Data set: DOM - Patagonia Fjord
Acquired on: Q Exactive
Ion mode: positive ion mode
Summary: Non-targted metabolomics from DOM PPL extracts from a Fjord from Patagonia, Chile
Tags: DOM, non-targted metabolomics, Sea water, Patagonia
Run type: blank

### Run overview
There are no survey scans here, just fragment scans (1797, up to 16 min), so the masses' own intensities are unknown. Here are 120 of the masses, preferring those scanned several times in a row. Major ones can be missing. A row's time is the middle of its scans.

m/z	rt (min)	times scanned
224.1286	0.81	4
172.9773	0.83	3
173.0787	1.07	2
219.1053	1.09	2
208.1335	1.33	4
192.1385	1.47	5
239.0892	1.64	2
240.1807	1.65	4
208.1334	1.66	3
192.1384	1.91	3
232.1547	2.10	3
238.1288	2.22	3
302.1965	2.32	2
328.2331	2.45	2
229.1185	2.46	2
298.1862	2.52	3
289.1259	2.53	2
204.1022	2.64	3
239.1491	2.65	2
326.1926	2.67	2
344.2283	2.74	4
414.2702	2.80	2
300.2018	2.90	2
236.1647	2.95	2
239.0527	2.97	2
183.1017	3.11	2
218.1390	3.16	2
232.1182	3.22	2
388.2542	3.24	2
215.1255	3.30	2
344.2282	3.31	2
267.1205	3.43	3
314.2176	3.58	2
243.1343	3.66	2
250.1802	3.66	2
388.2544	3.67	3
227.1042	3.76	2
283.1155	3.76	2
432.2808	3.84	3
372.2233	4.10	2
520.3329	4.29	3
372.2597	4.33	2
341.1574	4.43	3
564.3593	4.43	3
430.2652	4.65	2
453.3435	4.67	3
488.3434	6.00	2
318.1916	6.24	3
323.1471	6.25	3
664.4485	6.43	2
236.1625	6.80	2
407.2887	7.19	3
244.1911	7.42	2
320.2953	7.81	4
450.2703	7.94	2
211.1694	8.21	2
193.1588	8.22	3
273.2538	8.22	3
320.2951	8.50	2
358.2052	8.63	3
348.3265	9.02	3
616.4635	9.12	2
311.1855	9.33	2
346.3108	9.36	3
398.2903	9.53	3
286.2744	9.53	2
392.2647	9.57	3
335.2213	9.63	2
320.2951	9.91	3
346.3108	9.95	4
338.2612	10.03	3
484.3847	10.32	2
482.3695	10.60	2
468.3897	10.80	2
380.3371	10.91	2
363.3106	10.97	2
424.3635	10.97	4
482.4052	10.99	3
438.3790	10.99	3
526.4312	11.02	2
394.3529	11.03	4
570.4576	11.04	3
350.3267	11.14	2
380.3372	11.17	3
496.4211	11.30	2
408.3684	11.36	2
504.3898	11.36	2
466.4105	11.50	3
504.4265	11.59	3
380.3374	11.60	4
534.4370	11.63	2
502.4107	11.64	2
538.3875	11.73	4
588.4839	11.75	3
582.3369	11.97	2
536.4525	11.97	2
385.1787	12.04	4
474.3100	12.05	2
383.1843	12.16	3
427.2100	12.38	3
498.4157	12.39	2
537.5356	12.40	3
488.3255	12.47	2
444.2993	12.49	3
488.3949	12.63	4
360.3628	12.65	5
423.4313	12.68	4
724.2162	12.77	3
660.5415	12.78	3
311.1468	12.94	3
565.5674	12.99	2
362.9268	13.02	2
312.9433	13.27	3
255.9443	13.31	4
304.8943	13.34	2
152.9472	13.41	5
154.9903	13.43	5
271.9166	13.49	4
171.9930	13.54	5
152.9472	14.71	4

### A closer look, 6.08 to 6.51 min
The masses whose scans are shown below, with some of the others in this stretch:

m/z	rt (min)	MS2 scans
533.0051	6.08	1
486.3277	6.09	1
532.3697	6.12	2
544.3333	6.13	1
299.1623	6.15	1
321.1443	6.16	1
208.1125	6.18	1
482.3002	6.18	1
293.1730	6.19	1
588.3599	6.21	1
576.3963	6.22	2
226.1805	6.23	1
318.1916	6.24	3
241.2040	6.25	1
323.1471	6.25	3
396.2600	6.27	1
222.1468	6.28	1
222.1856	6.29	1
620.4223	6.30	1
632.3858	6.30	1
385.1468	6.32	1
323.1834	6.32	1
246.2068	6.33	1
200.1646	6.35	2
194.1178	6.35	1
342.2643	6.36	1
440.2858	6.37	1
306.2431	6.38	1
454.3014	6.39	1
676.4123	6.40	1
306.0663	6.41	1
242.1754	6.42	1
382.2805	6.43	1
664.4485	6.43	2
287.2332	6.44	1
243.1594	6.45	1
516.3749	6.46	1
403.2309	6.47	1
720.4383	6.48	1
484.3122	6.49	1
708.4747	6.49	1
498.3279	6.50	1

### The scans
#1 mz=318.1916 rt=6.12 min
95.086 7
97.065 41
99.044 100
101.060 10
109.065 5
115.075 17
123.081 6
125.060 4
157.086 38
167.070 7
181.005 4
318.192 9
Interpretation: Ion formula C15H28NO6+; adduct and structure open.
Assigned peaks: 95.086 = C7H11+ | 97.065 = C6H9O+ | 99.044 = C5H7O2+ | 101.060 = C5H9O2+ | 109.065 = C7H9O+ | 115.075 = C6H11O2+ | 123.081 = C8H11O+ | 125.060 = C7H9O2+ | 157.086 = C8H13O3+ | 167.070 = C9H11O3+ | 318.192 = C15H28NO6+ (precursor)

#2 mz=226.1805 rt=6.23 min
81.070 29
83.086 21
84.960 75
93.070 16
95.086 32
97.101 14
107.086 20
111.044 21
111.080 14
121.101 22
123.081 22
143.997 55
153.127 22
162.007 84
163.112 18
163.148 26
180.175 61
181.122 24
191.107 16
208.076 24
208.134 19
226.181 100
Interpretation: Best ion formula, uncertain: C13H24NO2+.
Assigned peaks: 81.070 = C6H9+ | 83.086 = C6H11+ | 93.070 = C7H9+ | 95.086 = C7H11+ | 97.101 = C7H13+ | 107.086 = C8H11+ | 111.044 = C6H7O2+ | 111.080 = C7H11O+ | 121.101 = C9H13+ | 123.081 = C8H11O+ | 153.127 = C10H17O+ | 163.112 = C11H15O+ | 163.148 = C12H19+ | 180.175 = C12H22N+ | 181.122 = C11H17O2+ | 226.181 = C13H24NO2+ (precursor)

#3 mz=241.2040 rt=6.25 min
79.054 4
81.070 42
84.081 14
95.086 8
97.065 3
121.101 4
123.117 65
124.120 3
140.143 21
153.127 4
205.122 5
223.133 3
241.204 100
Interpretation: Low-mass fragments fit 140.143 C9H18N+, 84.081 C5H10N+. No confident formula. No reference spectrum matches.

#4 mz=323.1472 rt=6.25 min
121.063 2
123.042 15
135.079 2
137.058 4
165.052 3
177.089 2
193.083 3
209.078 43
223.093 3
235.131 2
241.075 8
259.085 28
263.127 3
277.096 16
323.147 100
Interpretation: Ion C15H24NaO6+, likely [M+Na]+ of C15H24O6; structure open.
Assigned peaks: 121.063 = C6H10NaO+ | 123.042 = C5H8NaO2+ | 135.079 = C7H12NaO+ | 137.058 = C6H10NaO2+ | 165.052 = C7H10NaO3+ | 177.089 = C9H14NaO2+ | 193.083 = C9H14NaO3+ | 209.078 = C9H14NaO4+ | 235.131 = C12H20NaO3+ | 323.147 = C15H24NaO6+ (precursor)

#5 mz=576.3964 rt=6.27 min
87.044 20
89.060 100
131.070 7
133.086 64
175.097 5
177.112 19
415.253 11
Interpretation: Level 3: related to the [M+NH4]+ ion of undecaethylene glycol, OCCOCCOCCOCCOCCOCCOCCOCCOCCOCCOCCO, with +C4H8 (+56.0626 Da). 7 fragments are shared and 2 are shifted. Likely C26H54O12, observed as [M+NH4]+. The scaffold is a hypothesis.
Assigned peaks: 87.044 = C4H7O2+ | 89.060 = C4H9O2+ | 131.070 = C6H11O3+ | 133.086 = C6H13O3+ | 175.097 = C8H15O4+ | 177.112 = C8H17O4+

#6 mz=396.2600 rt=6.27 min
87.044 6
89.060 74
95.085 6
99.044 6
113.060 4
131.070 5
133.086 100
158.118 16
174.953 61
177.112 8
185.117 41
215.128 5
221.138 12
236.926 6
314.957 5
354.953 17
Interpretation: Low-mass fragments fit 158.118 C8H16NO2+, 133.086 C6H13O3+, 99.044 C5H7O2+, 95.085 C7H11+, 89.060 C4H9O2+, 87.044 C4H7O2+. No confident formula. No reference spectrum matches.

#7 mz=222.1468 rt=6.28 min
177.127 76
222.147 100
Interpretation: Ion formula C11H21NNaO2+; adduct and structure open. This ion alone may not settle the call.

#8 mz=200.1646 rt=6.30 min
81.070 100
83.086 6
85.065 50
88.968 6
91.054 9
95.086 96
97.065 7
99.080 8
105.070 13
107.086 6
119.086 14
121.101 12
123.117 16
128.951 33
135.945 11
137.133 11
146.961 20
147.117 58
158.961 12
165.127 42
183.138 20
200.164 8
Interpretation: Ion formula C11H22NO2+; adduct and structure open.
Assigned peaks: 81.070 = C6H9+ | 83.086 = C6H11+ | 85.065 = C5H9O+ | 91.054 = C7H7+ | 95.086 = C7H11+ | 97.065 = C6H9O+ | 99.080 = C6H11O+ | 105.070 = C8H9+ | 107.086 = C8H11+ | 119.086 = C9H11+ | 121.101 = C9H13+ | 123.117 = C9H15+ | 137.133 = C10H17+ | 147.117 = C11H15+ | 165.127 = C11H17O+ | 183.138 = C11H19O2+ | 200.164 = C11H22NO2+ (precursor)

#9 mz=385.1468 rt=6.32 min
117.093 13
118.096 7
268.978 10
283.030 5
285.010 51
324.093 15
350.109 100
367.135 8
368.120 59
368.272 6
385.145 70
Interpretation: Losses from the precursor: NH3 to 368.120, H2O + NH3 to 350.109. No confident formula. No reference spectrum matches.

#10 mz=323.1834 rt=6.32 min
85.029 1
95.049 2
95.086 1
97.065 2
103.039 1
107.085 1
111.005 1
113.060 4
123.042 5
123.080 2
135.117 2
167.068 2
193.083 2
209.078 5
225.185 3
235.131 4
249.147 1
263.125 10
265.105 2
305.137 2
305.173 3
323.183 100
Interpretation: Best ion formula, uncertain: C16H28NaO5+.
Assigned peaks: 85.029 = C4H5O2+ | 95.049 = C6H7O+ | 95.086 = C7H11+ | 97.065 = C6H9O+ | 103.039 = C4H7O3+ | 107.085 = C8H11+ | 111.005 = C3H4NaO3+ | 113.060 = C6H9O2+ | 123.042 = C5H8NaO2+ | 123.080 = C8H11O+ | 135.117 = C10H15+ | 167.068 = C7H12NaO3+ | 193.083 = C9H14NaO3+ | 209.078 = C9H14NaO4+ | 225.185 = C14H25O2+ | 235.131 = C12H20NaO3+ | 249.147 = C13H22NaO3+ | 263.125 = C13H20NaO4+ | 265.105 = C12H18NaO5+ | 305.173 = C16H26NaO4+ | 323.183 = C16H28NaO5+ (precursor)

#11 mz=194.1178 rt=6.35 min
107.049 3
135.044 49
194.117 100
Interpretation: Ion formula C11H16NO2+; adduct and structure open.
Assigned peaks: 107.049 = C7H7O+ | 135.044 = C8H7O2+ | 194.117 = C11H16NO2+ (precursor)

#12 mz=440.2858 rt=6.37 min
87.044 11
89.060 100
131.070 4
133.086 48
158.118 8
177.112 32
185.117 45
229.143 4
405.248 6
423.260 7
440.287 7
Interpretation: Ion formula C20H42NO9+; adduct and structure open.
Assigned peaks: 87.044 = C4H7O2+ | 89.060 = C4H9O2+ | 131.070 = C6H11O3+ | 133.086 = C6H13O3+ | 158.118 = C8H16NO2+ | 177.112 = C8H17O4+ | 185.117 = C10H17O3+ | 229.143 = C12H21O4+ | 405.248 = C20H37O8+ | 423.260 = C20H39O9+ | 440.287 = C20H42NO9+ (precursor)

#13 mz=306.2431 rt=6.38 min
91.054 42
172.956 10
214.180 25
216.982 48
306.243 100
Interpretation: Ion formula C19H32NO2+; adduct and structure open.
Assigned peaks: 91.054 = C7H7+ | 214.180 = C12H24NO2+ | 306.243 = C19H32NO2+ (precursor)

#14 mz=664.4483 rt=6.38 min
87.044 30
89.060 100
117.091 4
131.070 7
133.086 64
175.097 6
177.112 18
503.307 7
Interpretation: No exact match. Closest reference: HO-PEG13-OH, OCCOCCOCCOCCOCCOCCOCCOCCOCCOCCOCCOCCOCCO ([M+NH4]+ 608.3852), shifted by +56.0626 (+C4H8). (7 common, 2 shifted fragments) Ion C30H66NO14+, neutral C30H62O14. Treat the relationship as a lead only.
Assigned peaks: 87.044 = C4H7O2+ | 89.060 = C4H9O2+ | 117.091 = C6H13O2+ | 133.086 = C6H13O3+ | 177.112 = C8H17O4+

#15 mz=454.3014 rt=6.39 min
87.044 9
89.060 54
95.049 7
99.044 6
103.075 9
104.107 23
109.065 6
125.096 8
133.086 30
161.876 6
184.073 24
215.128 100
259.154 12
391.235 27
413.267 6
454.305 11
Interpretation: Best ion formula, uncertain: C21H44NO9+.
Assigned peaks: 87.044 = C4H7O2+ | 89.060 = C4H9O2+ | 95.049 = C6H7O+ | 99.044 = C5H7O2+ | 103.075 = C5H11O2+ | 109.065 = C7H9O+ | 125.096 = C8H13O+ | 133.086 = C6H13O3+ | 215.128 = C11H19O4+ | 454.305 = C21H44NO9+ (precursor)

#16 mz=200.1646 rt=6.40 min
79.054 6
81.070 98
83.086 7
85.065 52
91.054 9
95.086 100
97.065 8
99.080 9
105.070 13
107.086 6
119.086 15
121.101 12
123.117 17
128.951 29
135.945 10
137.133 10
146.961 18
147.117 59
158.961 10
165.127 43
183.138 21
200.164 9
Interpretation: Ion formula C11H22NO2+; adduct and structure open.
Assigned peaks: 79.054 = C6H7+ | 81.070 = C6H9+ | 83.086 = C6H11+ | 85.065 = C5H9O+ | 91.054 = C7H7+ | 95.086 = C7H11+ | 97.065 = C6H9O+ | 99.080 = C6H11O+ | 105.070 = C8H9+ | 107.086 = C8H11+ | 119.086 = C9H11+ | 121.101 = C9H13+ | 123.117 = C9H15+ | 137.133 = C10H17+ | 147.117 = C11H15+ | 165.127 = C11H17O+ | 183.138 = C11H19O2+ | 200.164 = C11H22NO2+ (precursor)

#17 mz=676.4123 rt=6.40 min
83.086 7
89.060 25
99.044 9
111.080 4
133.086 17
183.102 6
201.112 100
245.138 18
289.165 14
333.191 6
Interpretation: Ion C30H62NO15+, likely [M+NH4]+ of C30H58O15; structure open.
Structure candidates for C30H58O15 [M+NH4]+, most likely first: O=C(O)CCCCCCC(=O)OCCOCCOCCOCCOCCOCCOCCOCCOCCOCCOCCO (in silico), p=0.07 | O=C(CCCCCCC(=O)OCCOCCOCCOCCOCCOCCO)OCCOCCOCCOCCOCCO (in silico), p=0.04 | not listed, p=0.89
Assigned peaks: 83.086 = C6H11+ | 89.060 = C4H9O2+ | 99.044 = C5H7O2+ | 111.080 = C7H11O+ | 133.086 = C6H13O3+ | 183.102 = C10H15O3+ | 201.112 = C10H17O4+ | 245.138 = C12H21O5+ | 289.165 = C14H25O6+ | 333.191 = C16H29O7+

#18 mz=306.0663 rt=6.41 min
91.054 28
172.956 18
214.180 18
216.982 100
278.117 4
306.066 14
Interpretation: Best ion formula, uncertain: C13H18Cl2NO3+.
Assigned peaks: 91.054 = C7H7+ | 172.956 = C7H3Cl2O+ | 216.982 = C9H7Cl2O2+ | 306.066 = C13H18Cl2NO3+ (precursor)

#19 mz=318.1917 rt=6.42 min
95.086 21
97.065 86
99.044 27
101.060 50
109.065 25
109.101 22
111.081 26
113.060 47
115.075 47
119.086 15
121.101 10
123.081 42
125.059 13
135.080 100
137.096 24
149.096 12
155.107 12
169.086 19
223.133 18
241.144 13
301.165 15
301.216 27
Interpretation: Appears at about the same time as scan 4, and together they fit one molecule, C15H24O6, as [M+Na]+ there and [M+NH4]+ here. So this ion is probably C15H28NO6+.
Assigned peaks: 95.086 = C7H11+ | 97.065 = C6H9O+ | 99.044 = C5H7O2+ | 101.060 = C5H9O2+ | 109.065 = C7H9O+ | 109.101 = C8H13+ | 111.081 = C7H11O+ | 113.060 = C6H9O2+ | 115.075 = C6H11O2+ | 119.086 = C9H11+ | 121.101 = C9H13+ | 123.081 = C8H11O+ | 125.059 = C7H9O2+ | 135.080 = C9H11O+ | 137.096 = C9H13O+ | 149.096 = C10H13O+ | 155.107 = C9H15O2+ | 169.086 = C9H13O3+ | 223.133 = C13H19O3+ | 241.144 = C13H21O4+ | 301.165 = C15H25O6+

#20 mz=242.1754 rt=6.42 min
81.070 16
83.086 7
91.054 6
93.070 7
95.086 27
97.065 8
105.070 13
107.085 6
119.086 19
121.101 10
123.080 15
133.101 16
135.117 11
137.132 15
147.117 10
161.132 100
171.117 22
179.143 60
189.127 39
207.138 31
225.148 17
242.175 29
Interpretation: Ion formula C13H24NO3+; adduct and structure open.
Assigned peaks: 81.070 = C6H9+ | 83.086 = C6H11+ | 91.054 = C7H7+ | 93.070 = C7H9+ | 95.086 = C7H11+ | 97.065 = C6H9O+ | 105.070 = C8H9+ | 107.085 = C8H11+ | 119.086 = C9H11+ | 121.101 = C9H13+ | 123.080 = C8H11O+ | 133.101 = C10H13+ | 135.117 = C10H15+ | 137.132 = C10H17+ | 147.117 = C11H15+ | 161.132 = C12H17+ | 171.117 = C13H15+ | 179.143 = C12H19O+ | 189.127 = C13H17O+ | 207.138 = C13H19O2+ | 225.148 = C13H21O3+ | 242.175 = C13H24NO3+ (precursor)

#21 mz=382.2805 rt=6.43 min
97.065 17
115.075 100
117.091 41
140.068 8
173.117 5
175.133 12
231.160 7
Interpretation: Ion C18H40NO7+, likely [M+NH4]+ of C18H36O7; structure open.
Structure candidates for C18H36O7 [M+NH4]+, most likely first: CC(O)COC(C)COC(C)COC(C)COC(C)COCC1CO1 (in silico), p=0.07 | CC(O)COC(C)COCC(C)OCC(C)OCC1COC(C)(C)O1, p=0.04 | CC(=O)COCC(C)OCC(C)OCC(C)OCC(C)OCC(C)O (in silico), p=0.03 | not listed, p=0.86
Assigned peaks: 97.065 = C6H9O+ | 115.075 = C6H11O2+ | 117.091 = C6H13O2+ | 173.117 = C9H17O3+ | 175.133 = C9H19O3+

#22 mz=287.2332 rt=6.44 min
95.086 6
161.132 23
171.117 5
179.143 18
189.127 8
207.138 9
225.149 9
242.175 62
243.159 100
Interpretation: Best ion formula, uncertain: C15H31N2O3+. The call may need more than this one scan.
Assigned peaks: 95.086 = C7H11+ | 161.132 = C12H17+ | 179.143 = C12H19O+ | 242.175 = C13H24NO3+

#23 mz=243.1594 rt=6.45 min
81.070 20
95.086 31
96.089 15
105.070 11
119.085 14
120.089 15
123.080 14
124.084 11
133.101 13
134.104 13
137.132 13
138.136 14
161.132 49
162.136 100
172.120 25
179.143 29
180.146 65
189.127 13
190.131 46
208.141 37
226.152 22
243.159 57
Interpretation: Ion formula C13H23O4+; adduct and structure open. Much of the strong signal is not assigned to this ion.

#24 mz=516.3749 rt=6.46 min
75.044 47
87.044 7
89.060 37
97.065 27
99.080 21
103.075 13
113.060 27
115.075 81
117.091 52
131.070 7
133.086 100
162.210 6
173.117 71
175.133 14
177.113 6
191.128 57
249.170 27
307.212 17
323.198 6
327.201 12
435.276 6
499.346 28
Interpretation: Ion C24H54NO10+, likely [M+NH4]+ of C24H50O10; structure open.
Assigned peaks: 75.044 = C3H7O2+ | 87.044 = C4H7O2+ | 89.060 = C4H9O2+ | 97.065 = C6H9O+ | 99.080 = C6H11O+ | 103.075 = C5H11O2+ | 113.060 = C6H9O2+ | 115.075 = C6H11O2+ | 117.091 = C6H13O2+ | 131.070 = C6H11O3+ | 133.086 = C6H13O3+ | 173.117 = C9H17O3+ | 175.133 = C9H19O3+ | 177.113 = C8H17O4+ | 191.128 = C9H19O4+ | 249.170 = C12H25O5+ | 327.201 = C14H31O8+ | 499.346 = C24H51O10+

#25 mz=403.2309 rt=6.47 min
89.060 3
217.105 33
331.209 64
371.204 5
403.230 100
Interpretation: Ion C18H36NaO8+, likely [M+Na]+ of C18H36O8; structure open.
Structure candidates for C18H36O8 [M+Na]+, most likely first: CCC(C)COCCOCCOCCOCCOCCOCCC(=O)O, p=0.09 | CCCCCOCCOCCOCCOCCOCCOCCC(=O)O, p=0.05 | not listed, p=0.86
Assigned peaks: 89.060 = C4H9O2+ | 217.105 = C8H18NaO5+ | 331.209 = C15H32NaO6+ | 371.204 = C17H32NaO7+ | 403.230 = C18H36NaO8+ (precursor)

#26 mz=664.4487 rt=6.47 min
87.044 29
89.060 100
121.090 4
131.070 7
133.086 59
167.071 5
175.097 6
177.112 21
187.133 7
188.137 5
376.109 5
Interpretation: Ion C30H66NO14+, likely [M+NH4]+ of C30H62O14; structure open. Class: Organooxygen compounds.
Assigned peaks: 87.044 = C4H7O2+ | 89.060 = C4H9O2+ | 131.070 = C6H11O3+ | 133.086 = C6H13O3+ | 175.097 = C8H15O4+ | 177.112 = C8H17O4+ | 187.133 = C10H19O3+

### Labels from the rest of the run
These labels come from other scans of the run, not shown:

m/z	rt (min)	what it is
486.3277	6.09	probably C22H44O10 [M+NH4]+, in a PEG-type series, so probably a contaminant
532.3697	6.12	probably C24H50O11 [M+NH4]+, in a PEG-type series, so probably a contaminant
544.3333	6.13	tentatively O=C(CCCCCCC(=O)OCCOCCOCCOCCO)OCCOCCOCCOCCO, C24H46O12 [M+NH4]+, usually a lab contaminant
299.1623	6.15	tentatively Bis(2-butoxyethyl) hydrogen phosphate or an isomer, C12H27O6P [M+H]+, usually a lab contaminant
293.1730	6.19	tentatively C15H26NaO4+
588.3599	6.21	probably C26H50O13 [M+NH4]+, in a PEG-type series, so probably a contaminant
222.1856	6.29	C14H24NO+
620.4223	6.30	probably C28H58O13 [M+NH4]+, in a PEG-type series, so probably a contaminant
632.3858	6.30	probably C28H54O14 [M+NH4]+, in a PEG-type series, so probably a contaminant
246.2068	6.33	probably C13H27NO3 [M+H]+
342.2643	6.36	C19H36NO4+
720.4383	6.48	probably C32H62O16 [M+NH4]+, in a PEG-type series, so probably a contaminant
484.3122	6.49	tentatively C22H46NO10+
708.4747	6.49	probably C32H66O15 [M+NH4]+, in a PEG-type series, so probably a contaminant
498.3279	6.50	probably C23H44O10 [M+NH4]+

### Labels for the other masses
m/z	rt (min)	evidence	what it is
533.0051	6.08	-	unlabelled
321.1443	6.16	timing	probably [M+Na]+ of the molecule that gives 299.1623 (tentatively Bis(2-butoxyethyl) hydrogen phosphate or an isomer), usually a lab contaminant
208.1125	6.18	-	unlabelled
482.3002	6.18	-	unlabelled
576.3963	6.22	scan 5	probably C26H54O12 [M+NH4]+, in a PEG-type series, so probably a contaminant
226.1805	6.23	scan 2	tentatively C13H24NO2+
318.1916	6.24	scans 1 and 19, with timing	probably [M+NH4]+ of the molecule that gives 323.1471 (C15H24O6)
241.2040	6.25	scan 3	unlabelled
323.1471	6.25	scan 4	probably C15H24O6 [M+Na]+
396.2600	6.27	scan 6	unlabelled
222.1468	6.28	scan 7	probably C11H21NNaO2+
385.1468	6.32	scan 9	unlabelled
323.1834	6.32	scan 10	tentatively C16H28NaO5+
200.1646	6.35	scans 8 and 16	C11H22NO2+
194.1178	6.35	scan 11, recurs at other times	C11H16NO2+ (perhaps background, or a peak's tail)
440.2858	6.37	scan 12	C20H42NO9+
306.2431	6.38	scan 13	C19H32NO2+
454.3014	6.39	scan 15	tentatively C21H44NO9+
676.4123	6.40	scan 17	probably C30H58O15 [M+NH4]+, in a PEG-type series, so probably a contaminant
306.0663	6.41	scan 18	tentatively C13H18Cl2NO3+
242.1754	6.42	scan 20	C13H24NO3+
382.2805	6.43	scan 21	probably C18H36O7 [M+NH4]+
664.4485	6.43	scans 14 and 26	probably C30H62O14 [M+NH4]+, in a PEG-type series, so probably a contaminant
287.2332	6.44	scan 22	tentatively C15H31N2O3+
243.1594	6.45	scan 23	probably C13H23O4+ (the spectrum may be mixed)
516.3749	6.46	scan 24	probably C24H50O10 [M+NH4]+
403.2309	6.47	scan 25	probably C18H36O8 [M+Na]+

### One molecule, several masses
- At 6.15 min, 2 masses probably come from one molecule, tentatively Bis(2-butoxyethyl) hydrogen phosphate or an isomer (C12H27O6P), usually a lab contaminant: 299.1623 [M+H]+ and 321.1443 [M+Na]+.
- At 6.25 min, 2 masses probably come from one molecule, C15H24O6: 323.1471 [M+Na]+ and 318.1916 [M+NH4]+.